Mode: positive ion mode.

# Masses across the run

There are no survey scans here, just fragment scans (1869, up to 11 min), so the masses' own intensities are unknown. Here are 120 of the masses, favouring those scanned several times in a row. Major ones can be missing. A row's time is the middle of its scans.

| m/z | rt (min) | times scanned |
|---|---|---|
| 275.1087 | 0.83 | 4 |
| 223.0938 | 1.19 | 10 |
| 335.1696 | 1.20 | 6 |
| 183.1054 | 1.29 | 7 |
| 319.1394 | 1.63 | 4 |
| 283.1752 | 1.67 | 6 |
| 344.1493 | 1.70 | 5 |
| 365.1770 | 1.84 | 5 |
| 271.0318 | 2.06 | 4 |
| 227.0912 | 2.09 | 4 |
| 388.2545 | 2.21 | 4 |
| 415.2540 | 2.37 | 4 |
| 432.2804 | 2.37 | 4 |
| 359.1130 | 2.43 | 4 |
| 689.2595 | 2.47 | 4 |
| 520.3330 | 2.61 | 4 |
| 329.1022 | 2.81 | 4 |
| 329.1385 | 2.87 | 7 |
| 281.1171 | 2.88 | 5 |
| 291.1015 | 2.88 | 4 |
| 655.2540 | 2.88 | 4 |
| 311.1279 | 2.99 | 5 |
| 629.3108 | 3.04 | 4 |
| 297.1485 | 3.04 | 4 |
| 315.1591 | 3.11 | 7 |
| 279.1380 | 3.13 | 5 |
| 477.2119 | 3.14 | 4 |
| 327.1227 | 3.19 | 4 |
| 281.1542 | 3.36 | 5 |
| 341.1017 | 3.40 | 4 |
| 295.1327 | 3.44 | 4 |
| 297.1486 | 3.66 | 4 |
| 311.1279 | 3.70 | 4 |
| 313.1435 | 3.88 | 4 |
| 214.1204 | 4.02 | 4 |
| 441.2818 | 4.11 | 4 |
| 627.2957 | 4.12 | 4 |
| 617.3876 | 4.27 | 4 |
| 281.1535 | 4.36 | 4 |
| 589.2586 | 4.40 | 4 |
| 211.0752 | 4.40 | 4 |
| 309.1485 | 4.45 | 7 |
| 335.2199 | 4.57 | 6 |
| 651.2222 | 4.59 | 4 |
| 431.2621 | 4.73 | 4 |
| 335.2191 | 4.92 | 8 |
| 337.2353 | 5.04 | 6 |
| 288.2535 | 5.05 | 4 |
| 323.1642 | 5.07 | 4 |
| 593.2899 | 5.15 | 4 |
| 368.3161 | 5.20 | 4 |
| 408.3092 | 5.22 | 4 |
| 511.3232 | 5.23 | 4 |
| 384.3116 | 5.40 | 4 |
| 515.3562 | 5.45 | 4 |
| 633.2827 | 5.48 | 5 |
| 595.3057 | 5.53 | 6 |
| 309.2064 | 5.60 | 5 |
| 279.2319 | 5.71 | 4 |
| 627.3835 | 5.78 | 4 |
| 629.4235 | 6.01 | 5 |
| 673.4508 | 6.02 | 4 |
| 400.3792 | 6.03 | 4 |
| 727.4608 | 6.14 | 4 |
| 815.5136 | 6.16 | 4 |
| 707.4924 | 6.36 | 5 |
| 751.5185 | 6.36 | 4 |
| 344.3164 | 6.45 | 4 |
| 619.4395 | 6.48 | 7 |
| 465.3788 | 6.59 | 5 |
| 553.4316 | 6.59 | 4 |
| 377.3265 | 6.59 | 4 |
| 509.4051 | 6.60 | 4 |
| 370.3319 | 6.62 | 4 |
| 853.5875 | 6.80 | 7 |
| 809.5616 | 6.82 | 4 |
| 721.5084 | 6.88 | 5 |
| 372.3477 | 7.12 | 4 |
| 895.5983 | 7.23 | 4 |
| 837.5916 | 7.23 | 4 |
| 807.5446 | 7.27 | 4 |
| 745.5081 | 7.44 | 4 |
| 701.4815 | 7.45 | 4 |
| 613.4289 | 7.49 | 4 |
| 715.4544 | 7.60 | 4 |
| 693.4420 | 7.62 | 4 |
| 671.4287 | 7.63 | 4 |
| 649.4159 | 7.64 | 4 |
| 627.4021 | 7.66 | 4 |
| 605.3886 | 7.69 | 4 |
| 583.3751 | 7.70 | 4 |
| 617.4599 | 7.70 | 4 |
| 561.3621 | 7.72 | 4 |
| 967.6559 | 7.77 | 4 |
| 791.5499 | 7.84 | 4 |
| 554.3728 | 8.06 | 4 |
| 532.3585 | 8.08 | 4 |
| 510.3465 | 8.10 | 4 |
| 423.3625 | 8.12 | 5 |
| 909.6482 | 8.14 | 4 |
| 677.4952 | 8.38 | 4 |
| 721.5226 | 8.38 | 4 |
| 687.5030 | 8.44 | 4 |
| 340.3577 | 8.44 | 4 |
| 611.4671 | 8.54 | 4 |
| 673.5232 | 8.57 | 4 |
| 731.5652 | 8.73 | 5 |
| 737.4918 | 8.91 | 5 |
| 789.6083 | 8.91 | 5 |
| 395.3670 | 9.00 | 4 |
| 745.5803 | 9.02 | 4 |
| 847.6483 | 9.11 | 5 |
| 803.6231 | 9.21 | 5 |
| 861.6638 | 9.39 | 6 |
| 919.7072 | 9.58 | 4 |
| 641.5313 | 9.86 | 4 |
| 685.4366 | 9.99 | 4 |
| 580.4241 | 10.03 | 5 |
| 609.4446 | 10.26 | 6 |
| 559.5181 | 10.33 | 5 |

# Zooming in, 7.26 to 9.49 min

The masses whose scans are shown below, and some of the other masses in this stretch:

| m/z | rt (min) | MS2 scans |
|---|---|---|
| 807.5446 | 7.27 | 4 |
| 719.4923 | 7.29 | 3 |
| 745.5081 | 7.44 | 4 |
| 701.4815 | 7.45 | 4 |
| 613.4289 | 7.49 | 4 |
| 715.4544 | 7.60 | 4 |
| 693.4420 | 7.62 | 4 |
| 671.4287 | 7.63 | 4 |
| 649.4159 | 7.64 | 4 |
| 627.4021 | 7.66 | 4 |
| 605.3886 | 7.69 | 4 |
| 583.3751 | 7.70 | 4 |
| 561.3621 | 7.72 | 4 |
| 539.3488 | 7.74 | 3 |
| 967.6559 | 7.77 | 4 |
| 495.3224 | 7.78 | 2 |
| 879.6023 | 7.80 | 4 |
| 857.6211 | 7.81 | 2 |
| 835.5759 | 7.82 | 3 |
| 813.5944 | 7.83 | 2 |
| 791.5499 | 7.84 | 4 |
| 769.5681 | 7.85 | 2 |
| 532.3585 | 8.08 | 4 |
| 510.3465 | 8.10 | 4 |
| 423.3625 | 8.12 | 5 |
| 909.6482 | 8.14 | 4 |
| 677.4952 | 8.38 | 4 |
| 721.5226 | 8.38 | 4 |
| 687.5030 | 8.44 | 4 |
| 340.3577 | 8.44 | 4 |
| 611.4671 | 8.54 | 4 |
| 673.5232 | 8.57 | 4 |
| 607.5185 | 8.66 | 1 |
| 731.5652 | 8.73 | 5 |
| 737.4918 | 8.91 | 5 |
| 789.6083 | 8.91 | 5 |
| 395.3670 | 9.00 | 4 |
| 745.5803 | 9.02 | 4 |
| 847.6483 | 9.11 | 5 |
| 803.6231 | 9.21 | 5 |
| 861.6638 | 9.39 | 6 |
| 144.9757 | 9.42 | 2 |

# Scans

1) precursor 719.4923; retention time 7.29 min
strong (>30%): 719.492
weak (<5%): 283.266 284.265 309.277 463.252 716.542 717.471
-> Tentative composition C36H72NaO12+. A better scan would help confirm this.

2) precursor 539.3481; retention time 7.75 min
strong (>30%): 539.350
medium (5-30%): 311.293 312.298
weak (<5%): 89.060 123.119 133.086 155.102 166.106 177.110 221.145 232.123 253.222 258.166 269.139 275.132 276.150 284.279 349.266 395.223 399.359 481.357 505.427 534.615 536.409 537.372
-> By mass alone: 133.086 C6H13O3+, 89.060 C4H9O2+. Commonly read as 133.086 (polyethylene glycol unit), though other structures fit. Formula: undetermined. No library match.

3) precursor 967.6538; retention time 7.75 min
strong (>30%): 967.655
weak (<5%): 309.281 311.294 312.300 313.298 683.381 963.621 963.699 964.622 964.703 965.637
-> Tentative composition C48H96NaO17+. Another ion of the same compound would help confirm this.

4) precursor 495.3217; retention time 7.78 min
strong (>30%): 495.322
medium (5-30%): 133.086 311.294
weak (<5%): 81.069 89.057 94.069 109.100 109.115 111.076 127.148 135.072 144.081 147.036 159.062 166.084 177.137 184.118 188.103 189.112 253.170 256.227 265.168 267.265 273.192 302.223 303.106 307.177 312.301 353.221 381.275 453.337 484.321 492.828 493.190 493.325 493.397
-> By mass alone: 144.081 C10H10N+, 133.086 C6H13O3+, 127.148 C9H19+. Commonly read as 133.086 (polyethylene glycol unit), though other structures fit. Formula: undetermined. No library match.

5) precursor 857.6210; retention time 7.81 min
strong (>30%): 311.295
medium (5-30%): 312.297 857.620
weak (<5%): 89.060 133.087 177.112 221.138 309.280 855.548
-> Ion C44H89O15+, likely [M+H]+ of C44H88O15; structure open. Confidence 0.70.
Annotated peaks:
  89.060 = C4H9O2+
  133.087 = C6H13O3+
  311.295 = C20H39O2+
  857.620 = C44H89O15+ (precursor)
Structure candidates for C44H88O15 [M+H]+, most likely first:
  CCCCCCCCCCCCCCCCCC(=O)OCCOCCOCCOCCOCCOCCOCCOCCOCCOCCOCCOCCOCCO (in silico): 0.18
  none of these: 0.82

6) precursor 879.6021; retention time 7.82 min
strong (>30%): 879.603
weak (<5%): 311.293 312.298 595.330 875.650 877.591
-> Appears at about the same time as scan 5, and together they fit one molecule, C44H88O15, as [M+H]+ there and [M+Na]+ here. That would make the ion C44H88NaO15+.

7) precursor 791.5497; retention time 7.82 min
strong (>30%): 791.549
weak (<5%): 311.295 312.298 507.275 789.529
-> Tentative composition C40H80NaO13+. Another ion of the same compound would help confirm this.

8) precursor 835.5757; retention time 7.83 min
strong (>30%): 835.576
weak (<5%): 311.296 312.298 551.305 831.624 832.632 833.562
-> Tentative composition C42H84NaO14+. Another ion of the same compound would help confirm this.

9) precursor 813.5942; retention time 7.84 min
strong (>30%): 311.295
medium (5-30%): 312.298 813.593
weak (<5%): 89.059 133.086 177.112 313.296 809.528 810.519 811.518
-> [M+H]+ of C42H84O14; a weak lead is CCCCCCCCCCCCCCCCCC(=O)OCCOCCOCCOCCOCCOCCOCCOCCOCCOCCOCCOCCO or something close to it. A better scan would help confirm this. Confidence 0.54.
Annotated peaks:
  89.059 = C4H9O2+
  133.086 = C6H13O3+
  177.112 = C8H17O4+
  311.295 = C20H39O2+
  813.593 = C42H85O14+ (precursor)

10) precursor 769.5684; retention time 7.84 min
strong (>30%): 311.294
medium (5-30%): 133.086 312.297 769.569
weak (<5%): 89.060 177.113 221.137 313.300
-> [M+H]+ of C40H80O13; a weak lead is CCCCCCCCCCCCCCCCCC(=O)OCCOCCOCCOCCOCCOCCOCCOCCOCCOCCOCCO or something close to it. Confidence 0.66.
Annotated peaks:
  133.086 = C6H13O3+
  311.294 = C20H39O2+

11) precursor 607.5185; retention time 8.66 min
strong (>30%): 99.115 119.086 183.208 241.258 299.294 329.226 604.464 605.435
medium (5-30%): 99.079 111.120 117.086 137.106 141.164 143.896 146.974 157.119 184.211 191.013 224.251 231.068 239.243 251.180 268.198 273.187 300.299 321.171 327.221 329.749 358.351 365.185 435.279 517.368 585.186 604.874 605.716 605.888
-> By mass alone: 141.164 C10H21+, 119.086 C9H11+. Formula: undetermined. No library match.

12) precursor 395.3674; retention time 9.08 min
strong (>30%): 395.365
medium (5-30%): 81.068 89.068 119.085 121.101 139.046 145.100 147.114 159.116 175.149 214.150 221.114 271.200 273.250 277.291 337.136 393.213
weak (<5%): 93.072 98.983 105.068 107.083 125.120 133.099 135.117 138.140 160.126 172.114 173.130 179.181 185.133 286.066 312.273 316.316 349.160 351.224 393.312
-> Ion formula C29H47+; adduct and structure open. A better scan would help confirm this.

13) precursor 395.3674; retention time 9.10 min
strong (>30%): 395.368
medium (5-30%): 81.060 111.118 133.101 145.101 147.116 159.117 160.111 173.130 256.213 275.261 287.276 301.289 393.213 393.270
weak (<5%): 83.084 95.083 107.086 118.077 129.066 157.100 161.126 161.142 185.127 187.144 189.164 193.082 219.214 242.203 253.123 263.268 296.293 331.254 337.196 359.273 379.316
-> Tentative composition C29H47+.

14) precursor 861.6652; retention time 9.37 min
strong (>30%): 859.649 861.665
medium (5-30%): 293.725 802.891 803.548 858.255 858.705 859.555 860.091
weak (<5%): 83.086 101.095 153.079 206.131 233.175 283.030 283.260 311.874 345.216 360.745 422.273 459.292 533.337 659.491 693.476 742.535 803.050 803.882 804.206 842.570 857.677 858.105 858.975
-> Tentative composition C48H93O12+.

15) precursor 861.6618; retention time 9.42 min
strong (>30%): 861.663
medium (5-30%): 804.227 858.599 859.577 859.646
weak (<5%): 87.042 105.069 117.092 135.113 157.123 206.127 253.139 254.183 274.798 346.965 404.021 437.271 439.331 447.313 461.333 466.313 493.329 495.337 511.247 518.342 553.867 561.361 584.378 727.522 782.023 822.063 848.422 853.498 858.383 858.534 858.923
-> By mass alone: 135.113 C5H15N2O2+, 105.069 C8H9+. Formula: undetermined. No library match.

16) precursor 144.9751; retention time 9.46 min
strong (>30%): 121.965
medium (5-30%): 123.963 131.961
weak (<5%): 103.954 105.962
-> Likely inorganic or metal-containing ion. A better scan would help confirm this. Confidence 0.77.

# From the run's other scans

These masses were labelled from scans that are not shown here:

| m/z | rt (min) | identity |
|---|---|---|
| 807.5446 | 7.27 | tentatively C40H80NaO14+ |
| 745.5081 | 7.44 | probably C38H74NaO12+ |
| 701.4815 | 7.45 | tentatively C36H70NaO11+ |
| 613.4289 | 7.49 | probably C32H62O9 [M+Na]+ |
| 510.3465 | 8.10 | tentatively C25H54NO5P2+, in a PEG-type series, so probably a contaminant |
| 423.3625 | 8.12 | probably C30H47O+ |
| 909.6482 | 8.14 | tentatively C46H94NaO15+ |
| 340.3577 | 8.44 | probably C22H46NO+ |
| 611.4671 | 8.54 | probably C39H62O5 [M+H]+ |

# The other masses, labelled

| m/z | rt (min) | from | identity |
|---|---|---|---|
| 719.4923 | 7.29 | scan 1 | tentatively C36H72NaO12+ |
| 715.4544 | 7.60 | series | probably a PEG-type polymer or detergent, in a series with steps of C2H4O |
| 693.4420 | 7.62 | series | probably a PEG-type polymer or detergent, in a series with steps of C2H4O |
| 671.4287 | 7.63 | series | probably a PEG-type polymer or detergent, in a series with steps of C2H4O |
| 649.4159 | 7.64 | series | probably a PEG-type polymer or detergent, in a series with steps of C2H4O |
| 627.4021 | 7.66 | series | probably a PEG-type polymer or detergent, in a series with steps of C2H4O |
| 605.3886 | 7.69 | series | probably a PEG-type polymer or detergent, in a series with steps of C2H4O |
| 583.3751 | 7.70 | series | probably a PEG-type polymer or detergent, in a series with steps of C2H4O |
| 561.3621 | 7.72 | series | probably a PEG-type polymer or detergent, in a series with steps of C2H4O |
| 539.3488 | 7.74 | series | probably a PEG-type polymer or detergent, in a series with steps of C2H4O |
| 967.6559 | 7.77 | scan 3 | tentatively C48H96NaO17+ |
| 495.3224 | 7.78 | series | probably a PEG-type polymer or detergent, in a series with steps of C2H4O |
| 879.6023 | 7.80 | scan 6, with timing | probably [M+Na]+ of the molecule that gives 857.6211 (C44H88O15) |
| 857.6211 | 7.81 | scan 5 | probably C44H88O15 [M+H]+ |
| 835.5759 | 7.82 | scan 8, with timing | probably [M+Na]+ of the molecule that gives 813.5944 (C42H84O14), usually a lab contaminant |
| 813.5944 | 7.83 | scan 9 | tentatively CCCCCCCCCCCCCCCCCC(=O)OCCOCCOCCOCCOCCOCCOCCOCCOCCOCCOCCOCCO or an isomer, C42H84O14 [M+H]+, usually a lab contaminant |
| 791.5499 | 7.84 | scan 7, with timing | probably [M+Na]+ of the molecule that gives 769.5681 (C40H80O13), usually a lab contaminant |
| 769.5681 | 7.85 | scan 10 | tentatively CCCCCCCCCCCCCCCCCC(=O)OCCOCCOCCOCCOCCOCCOCCOCCOCCOCCOCCO or an isomer, C40H80O13 [M+H]+, usually a lab contaminant |
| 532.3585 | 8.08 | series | probably a PEG-type polymer or detergent, in a series with steps of C2H4O |
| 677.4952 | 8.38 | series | probably a PEG-type polymer or detergent, in a series with steps of C2H4O |
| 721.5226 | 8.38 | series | probably a PEG-type polymer or detergent, in a series with steps of C2H4O |
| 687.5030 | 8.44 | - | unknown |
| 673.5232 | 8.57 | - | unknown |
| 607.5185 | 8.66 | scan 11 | unknown |
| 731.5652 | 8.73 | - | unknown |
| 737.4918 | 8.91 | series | probably a PEG-type polymer or detergent, in a series with steps of C2H4O |
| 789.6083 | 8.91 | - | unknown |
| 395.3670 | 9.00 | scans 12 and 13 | probably C29H47+ |
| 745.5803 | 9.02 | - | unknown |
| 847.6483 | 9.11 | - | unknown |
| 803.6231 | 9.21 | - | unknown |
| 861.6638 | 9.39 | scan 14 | tentatively C48H93O12+ |
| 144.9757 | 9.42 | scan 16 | probably an inorganic or metal-containing ion |

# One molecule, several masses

- At 7.81 min, 2 masses probably come from one molecule, C44H88O15: 857.6211 [M+H]+ and 879.6023 [M+Na]+.
- At 7.83 min, 2 masses probably come from one molecule, tentatively CCCCCCCCCCCCCCCCCC(=O)OCCOCCOCCOCCOCCOCCOCCOCCOCCOCCOCCOCCO or an isomer (C42H84O14), usually a lab contaminant: 813.5944 [M+H]+ and 835.5759 [M+Na]+.
- At 7.85 min, 2 masses probably come from one molecule, tentatively CCCCCCCCCCCCCCCCCC(=O)OCCOCCOCCOCCOCCOCCOCCOCCOCCOCCOCCO or an isomer (C40H80O13), usually a lab contaminant: 769.5681 [M+H]+ and 791.5499 [M+Na]+.